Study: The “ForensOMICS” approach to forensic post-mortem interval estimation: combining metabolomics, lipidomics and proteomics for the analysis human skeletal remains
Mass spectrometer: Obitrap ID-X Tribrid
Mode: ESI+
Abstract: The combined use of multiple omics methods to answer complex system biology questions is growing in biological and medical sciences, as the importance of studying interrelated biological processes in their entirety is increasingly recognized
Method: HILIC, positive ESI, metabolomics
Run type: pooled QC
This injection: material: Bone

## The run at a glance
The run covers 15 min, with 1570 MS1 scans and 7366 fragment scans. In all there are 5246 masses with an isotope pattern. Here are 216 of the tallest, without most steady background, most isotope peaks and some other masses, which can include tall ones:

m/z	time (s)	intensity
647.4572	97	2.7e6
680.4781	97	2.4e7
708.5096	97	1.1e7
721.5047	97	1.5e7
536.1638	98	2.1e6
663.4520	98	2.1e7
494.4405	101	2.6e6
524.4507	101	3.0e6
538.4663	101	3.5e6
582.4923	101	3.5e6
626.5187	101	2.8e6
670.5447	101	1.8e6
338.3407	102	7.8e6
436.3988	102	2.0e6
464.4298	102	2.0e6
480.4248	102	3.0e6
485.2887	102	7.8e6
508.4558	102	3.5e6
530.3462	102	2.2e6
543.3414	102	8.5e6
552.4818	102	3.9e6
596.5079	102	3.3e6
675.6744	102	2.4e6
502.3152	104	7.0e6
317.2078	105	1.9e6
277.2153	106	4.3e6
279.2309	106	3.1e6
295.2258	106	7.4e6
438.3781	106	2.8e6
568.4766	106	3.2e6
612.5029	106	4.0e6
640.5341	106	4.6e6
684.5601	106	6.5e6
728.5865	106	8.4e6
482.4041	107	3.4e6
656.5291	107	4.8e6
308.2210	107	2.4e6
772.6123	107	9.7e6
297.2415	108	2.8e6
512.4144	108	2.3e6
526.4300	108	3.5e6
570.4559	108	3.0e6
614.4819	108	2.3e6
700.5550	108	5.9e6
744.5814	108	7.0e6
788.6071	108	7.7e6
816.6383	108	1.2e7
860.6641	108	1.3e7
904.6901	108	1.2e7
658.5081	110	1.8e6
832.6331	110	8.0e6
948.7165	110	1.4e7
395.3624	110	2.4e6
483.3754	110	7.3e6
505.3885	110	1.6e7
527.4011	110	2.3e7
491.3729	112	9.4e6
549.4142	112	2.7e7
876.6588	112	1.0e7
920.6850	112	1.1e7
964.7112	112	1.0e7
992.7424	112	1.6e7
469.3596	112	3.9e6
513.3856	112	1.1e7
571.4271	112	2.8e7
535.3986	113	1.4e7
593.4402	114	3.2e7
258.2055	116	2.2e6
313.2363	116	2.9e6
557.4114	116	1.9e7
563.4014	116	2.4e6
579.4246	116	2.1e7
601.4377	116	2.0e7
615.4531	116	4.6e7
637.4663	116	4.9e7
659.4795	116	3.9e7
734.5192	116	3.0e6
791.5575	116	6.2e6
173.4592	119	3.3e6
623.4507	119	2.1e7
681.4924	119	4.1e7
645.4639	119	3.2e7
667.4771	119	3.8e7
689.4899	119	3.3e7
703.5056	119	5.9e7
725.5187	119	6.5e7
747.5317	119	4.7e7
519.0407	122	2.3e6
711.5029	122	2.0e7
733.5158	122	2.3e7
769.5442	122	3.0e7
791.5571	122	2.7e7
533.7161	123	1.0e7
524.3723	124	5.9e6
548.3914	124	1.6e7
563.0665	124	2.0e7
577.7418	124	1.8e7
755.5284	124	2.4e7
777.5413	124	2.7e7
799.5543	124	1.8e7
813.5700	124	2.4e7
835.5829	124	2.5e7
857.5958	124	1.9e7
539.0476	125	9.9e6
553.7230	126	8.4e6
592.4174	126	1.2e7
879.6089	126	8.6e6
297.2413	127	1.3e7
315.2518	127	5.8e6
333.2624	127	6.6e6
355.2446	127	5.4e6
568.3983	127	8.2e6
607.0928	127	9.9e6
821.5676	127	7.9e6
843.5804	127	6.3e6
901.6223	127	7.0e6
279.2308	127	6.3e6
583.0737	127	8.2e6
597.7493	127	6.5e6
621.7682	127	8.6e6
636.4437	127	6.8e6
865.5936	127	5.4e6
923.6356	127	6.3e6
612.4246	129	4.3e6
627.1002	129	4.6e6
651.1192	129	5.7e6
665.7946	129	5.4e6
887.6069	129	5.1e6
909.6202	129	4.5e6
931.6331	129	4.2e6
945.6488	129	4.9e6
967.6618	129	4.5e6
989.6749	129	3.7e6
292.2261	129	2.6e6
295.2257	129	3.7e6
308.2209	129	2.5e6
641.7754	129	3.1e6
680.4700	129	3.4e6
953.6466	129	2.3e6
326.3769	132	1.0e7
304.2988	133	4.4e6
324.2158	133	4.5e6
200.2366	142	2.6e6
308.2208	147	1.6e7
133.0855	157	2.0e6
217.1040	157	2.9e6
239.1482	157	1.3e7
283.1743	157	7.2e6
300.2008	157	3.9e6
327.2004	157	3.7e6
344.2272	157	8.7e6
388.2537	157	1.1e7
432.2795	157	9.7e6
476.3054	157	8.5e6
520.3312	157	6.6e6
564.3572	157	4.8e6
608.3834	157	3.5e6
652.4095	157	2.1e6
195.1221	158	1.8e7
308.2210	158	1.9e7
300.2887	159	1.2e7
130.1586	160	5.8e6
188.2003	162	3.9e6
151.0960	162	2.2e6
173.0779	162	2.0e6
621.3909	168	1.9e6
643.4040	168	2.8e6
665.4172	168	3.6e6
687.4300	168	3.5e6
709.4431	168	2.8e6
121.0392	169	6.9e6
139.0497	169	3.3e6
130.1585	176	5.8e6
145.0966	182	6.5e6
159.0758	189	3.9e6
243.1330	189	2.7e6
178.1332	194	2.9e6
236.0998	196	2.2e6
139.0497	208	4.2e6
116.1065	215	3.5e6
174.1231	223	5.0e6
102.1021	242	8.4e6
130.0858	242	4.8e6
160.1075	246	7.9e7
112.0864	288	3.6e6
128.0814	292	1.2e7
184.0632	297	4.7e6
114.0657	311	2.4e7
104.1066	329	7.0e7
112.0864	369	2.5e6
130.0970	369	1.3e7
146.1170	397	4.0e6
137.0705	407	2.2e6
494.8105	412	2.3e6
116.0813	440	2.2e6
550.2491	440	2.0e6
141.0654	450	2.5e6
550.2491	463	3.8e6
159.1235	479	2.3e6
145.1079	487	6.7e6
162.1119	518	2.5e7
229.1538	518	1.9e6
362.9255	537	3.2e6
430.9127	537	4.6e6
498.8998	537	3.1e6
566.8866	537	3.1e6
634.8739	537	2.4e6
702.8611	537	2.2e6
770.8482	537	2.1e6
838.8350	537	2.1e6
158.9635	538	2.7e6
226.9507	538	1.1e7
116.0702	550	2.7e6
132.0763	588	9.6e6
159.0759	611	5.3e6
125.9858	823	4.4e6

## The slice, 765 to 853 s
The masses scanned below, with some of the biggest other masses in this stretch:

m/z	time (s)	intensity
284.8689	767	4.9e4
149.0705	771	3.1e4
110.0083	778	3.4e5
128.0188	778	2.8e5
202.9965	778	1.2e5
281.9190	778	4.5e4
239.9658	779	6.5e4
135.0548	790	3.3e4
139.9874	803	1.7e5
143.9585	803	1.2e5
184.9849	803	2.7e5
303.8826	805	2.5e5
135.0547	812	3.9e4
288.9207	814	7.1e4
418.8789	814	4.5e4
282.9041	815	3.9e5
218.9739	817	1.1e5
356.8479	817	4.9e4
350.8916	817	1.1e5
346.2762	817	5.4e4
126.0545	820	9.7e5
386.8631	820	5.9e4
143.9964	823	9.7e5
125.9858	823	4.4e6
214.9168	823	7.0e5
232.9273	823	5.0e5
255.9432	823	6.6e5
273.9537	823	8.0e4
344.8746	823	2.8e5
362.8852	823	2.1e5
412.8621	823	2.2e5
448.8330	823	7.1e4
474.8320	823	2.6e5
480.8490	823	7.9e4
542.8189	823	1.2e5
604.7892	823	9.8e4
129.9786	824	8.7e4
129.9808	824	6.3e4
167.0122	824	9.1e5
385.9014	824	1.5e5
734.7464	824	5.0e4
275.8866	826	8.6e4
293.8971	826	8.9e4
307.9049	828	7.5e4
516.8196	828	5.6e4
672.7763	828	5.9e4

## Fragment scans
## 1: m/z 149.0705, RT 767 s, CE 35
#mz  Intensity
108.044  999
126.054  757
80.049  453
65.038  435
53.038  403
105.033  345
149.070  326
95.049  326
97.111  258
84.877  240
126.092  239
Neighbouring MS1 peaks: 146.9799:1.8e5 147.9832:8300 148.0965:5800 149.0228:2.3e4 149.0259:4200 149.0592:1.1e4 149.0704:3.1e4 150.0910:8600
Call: Composition C8H9N2O+; not identified further. Estimated probability 0.98.
Peak assignments:
m/z 53.038 C4H5+ (loss of C4H4N2O)
m/z 65.038 C5H5+ (loss of C3H4N2O)
m/z 80.049 C5H6N+ (loss of C3H3NO)
m/z 95.049 C6H7O+ (loss of C2H2N2)
m/z 105.033 C7H5O+ (loss of CH4N2)
m/z 108.044 C6H6NO+ (loss of C2H3N)
m/z 149.070 C8H9N2O+ precursor

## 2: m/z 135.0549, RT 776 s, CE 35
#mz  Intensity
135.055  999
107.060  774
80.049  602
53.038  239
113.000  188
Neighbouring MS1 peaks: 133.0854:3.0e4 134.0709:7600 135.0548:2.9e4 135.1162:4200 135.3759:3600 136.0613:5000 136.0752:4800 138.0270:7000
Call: Composition C7H7N2O+; not identified further. Estimated probability 1.00.
Peak assignments:
m/z 53.038 C4H5+ (loss of C3H2N2O)
m/z 80.049 C5H6N+ (loss of C2HNO)
m/z 107.060 C6H7N2+ (loss of CO)
m/z 135.055 C7H7N2O+ precursor

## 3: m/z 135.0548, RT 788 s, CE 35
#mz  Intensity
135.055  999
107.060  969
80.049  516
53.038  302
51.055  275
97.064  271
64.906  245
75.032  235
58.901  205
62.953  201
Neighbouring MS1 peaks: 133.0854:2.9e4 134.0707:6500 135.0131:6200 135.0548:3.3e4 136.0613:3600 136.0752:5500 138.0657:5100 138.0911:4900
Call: Composition C7H7N2O+; not identified further. Estimated probability 0.98.
Possible structures (probability):
2,5-dihydropyrrolo[3,2-c]pyridin-4-one, O=c1[nH]ccc2c1=CCN=2 as [M+H]+ 0.27
3,5-diaminobenzoic acid, Nc1cc(N)cc(C(=O)O)c1 as [M+H-H2O]+ 0.05
2,6-dihydropyrrolo[3,4-c]pyridin-7-one, O=C1CN=Cc2c[nH]cc21 as [M+H]+ 0.03
other 0.65
Peak assignments:
m/z 53.038 C4H5+ (loss of C3H2N2O)
m/z 80.049 C5H6N+ (loss of C2HNO)
m/z 107.060 C6H7N2+ (loss of CO)
m/z 135.055 C7H7N2O+ precursor

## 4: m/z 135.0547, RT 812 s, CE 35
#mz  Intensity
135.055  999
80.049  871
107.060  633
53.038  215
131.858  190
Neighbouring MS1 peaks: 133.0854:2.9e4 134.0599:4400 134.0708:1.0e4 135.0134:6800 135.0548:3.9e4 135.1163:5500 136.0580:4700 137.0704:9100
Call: Composition C7H7N2O+; not identified further. Estimated probability 1.00.
Peak assignments:
m/z 53.038 C4H5+ (loss of C3H2N2O)
m/z 80.049 C5H6N+ (loss of C2HNO)
m/z 107.060 C6H7N2+ (loss of CO)
m/z 135.055 C7H7N2O+ precursor

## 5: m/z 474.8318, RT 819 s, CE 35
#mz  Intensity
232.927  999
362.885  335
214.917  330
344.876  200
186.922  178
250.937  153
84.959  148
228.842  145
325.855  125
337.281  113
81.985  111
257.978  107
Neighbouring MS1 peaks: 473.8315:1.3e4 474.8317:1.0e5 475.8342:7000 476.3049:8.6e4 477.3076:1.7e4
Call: Reads as inorganic or metal-containing ion. Estimated probability 0.80.

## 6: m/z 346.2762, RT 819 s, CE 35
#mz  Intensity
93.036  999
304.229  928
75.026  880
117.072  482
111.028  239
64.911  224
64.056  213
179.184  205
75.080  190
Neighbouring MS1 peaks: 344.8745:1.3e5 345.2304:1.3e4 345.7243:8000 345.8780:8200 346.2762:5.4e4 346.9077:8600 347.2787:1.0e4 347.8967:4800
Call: Losses from the precursor: C3H6 to 304.229. Formula candidates: C19H40NO2S+ 0.35.

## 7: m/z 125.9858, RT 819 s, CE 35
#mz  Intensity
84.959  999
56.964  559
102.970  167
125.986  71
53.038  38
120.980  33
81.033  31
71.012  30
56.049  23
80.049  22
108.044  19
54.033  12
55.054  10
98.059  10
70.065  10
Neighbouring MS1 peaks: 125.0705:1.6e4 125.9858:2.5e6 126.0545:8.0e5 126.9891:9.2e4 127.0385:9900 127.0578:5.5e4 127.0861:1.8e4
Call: Likely calcium adduct ion: CaC3H4NO2+. Estimated probability 0.65.

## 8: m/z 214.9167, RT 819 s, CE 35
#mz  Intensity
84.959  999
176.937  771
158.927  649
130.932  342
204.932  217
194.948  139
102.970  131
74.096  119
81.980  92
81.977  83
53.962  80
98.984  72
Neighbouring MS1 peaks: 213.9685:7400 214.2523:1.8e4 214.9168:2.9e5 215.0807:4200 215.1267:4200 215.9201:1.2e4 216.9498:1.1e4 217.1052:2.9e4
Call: Reads as inorganic or metal-containing ion. Estimated probability 0.80.

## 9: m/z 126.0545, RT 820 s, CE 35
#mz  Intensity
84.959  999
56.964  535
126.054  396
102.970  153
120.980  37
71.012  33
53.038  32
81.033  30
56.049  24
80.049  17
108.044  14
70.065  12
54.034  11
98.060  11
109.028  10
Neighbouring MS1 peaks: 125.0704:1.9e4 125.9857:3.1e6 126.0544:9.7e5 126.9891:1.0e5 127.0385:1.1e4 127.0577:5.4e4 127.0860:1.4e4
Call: Composition C6H8NO2+; not identified further. A better scan would help confirm this. Much of the strong signal is not assigned to this ion. The spectrum may be mixed.

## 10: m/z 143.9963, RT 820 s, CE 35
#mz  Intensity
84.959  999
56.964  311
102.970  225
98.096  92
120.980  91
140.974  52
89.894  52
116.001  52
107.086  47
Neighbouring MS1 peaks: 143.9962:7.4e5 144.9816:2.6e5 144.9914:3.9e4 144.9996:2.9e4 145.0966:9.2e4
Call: Reads as inorganic or metal-containing ion. Estimated probability 0.80.

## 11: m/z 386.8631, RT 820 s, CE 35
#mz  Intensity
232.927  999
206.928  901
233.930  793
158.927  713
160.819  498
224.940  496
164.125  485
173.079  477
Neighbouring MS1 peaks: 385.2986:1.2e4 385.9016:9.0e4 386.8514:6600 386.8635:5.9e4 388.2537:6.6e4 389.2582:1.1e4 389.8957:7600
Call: Reads as inorganic or metal-containing ion. Estimated probability 0.65.

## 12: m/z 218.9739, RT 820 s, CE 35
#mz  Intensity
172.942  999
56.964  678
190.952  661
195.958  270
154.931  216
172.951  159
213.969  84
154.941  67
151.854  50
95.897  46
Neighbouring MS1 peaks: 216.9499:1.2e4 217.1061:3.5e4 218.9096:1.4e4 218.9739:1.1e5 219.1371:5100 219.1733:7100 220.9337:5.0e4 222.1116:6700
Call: Reads as inorganic or metal-containing ion. Estimated probability 0.80.

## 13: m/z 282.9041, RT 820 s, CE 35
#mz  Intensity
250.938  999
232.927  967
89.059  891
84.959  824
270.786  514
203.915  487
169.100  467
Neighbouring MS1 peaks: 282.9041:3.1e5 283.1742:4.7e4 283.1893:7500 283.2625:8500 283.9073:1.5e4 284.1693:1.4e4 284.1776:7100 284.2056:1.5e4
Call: Reads as inorganic or metal-containing ion. Estimated probability 0.80.

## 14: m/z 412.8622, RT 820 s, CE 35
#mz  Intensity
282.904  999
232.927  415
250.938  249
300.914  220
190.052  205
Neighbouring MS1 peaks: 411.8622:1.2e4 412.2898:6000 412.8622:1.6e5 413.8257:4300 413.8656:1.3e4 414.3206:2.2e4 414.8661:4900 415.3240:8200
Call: Reads as inorganic or metal-containing ion. Estimated probability 0.65.

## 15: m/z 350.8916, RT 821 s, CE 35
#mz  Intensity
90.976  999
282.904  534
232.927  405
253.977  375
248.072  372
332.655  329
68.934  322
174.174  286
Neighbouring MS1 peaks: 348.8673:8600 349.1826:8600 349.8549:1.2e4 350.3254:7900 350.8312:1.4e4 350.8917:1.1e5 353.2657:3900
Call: Reads as inorganic or metal-containing ion. Estimated probability 0.65.

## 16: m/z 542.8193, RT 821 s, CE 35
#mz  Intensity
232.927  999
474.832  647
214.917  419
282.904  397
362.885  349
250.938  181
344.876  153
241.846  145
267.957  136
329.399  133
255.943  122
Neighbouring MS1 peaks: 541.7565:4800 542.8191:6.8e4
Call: Reads as inorganic or metal-containing ion. Estimated probability 0.80.

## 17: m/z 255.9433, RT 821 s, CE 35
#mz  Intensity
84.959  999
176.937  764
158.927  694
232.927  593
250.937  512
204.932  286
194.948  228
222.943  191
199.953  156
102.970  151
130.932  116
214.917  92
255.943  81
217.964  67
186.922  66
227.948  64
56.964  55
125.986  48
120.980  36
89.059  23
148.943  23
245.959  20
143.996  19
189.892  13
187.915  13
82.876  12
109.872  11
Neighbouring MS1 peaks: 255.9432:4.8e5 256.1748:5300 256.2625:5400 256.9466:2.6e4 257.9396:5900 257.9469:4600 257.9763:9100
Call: Reads as inorganic or metal-containing ion. Estimated probability 0.80.

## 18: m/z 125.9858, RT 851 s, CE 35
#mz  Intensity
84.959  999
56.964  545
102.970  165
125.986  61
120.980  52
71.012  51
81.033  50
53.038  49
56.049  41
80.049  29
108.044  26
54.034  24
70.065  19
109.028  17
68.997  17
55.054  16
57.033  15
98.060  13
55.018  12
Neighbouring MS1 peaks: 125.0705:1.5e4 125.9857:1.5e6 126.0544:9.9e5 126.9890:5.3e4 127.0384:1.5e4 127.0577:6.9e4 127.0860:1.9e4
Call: Likely calcium adduct ion: CaC3H4NO2+. Estimated probability 0.65.

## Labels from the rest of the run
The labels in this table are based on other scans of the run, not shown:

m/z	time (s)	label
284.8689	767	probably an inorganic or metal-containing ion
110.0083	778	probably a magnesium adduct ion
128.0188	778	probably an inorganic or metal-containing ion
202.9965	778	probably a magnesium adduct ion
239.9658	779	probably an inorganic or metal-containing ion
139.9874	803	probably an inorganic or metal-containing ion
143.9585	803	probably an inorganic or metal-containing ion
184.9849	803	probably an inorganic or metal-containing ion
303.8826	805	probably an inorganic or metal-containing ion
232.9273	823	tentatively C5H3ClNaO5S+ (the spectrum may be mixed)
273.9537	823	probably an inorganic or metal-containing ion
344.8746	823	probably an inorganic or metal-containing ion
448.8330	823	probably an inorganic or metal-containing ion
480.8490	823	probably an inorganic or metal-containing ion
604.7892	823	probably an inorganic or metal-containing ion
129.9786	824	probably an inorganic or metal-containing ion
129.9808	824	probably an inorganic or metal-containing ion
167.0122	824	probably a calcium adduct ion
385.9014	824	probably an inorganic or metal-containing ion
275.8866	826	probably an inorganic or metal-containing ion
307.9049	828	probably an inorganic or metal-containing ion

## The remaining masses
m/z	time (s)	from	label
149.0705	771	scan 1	C8H9N2O+
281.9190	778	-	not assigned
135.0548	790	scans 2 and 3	C7H7N2O+
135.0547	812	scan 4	C7H7N2O+
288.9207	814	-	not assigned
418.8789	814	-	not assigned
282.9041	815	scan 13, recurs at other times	probably an inorganic or metal-containing ion (perhaps background, or a peak's tail)
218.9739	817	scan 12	probably an inorganic or metal-containing ion
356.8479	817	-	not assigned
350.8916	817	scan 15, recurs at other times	probably an inorganic or metal-containing ion (perhaps background, or a peak's tail)
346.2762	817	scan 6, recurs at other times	not assigned (perhaps background, or a peak's tail)
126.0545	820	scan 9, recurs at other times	probably C6H8NO2+ (the spectrum may be mixed) (perhaps background, or a peak's tail)
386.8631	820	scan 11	probably an inorganic or metal-containing ion
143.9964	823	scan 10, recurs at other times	probably an inorganic or metal-containing ion (perhaps background, or a peak's tail)
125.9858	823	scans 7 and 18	probably a calcium adduct ion
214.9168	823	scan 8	probably an inorganic or metal-containing ion
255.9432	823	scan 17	probably an inorganic or metal-containing ion
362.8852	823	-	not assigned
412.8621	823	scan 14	probably an inorganic or metal-containing ion
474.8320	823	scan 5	probably an inorganic or metal-containing ion
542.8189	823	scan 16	probably an inorganic or metal-containing ion
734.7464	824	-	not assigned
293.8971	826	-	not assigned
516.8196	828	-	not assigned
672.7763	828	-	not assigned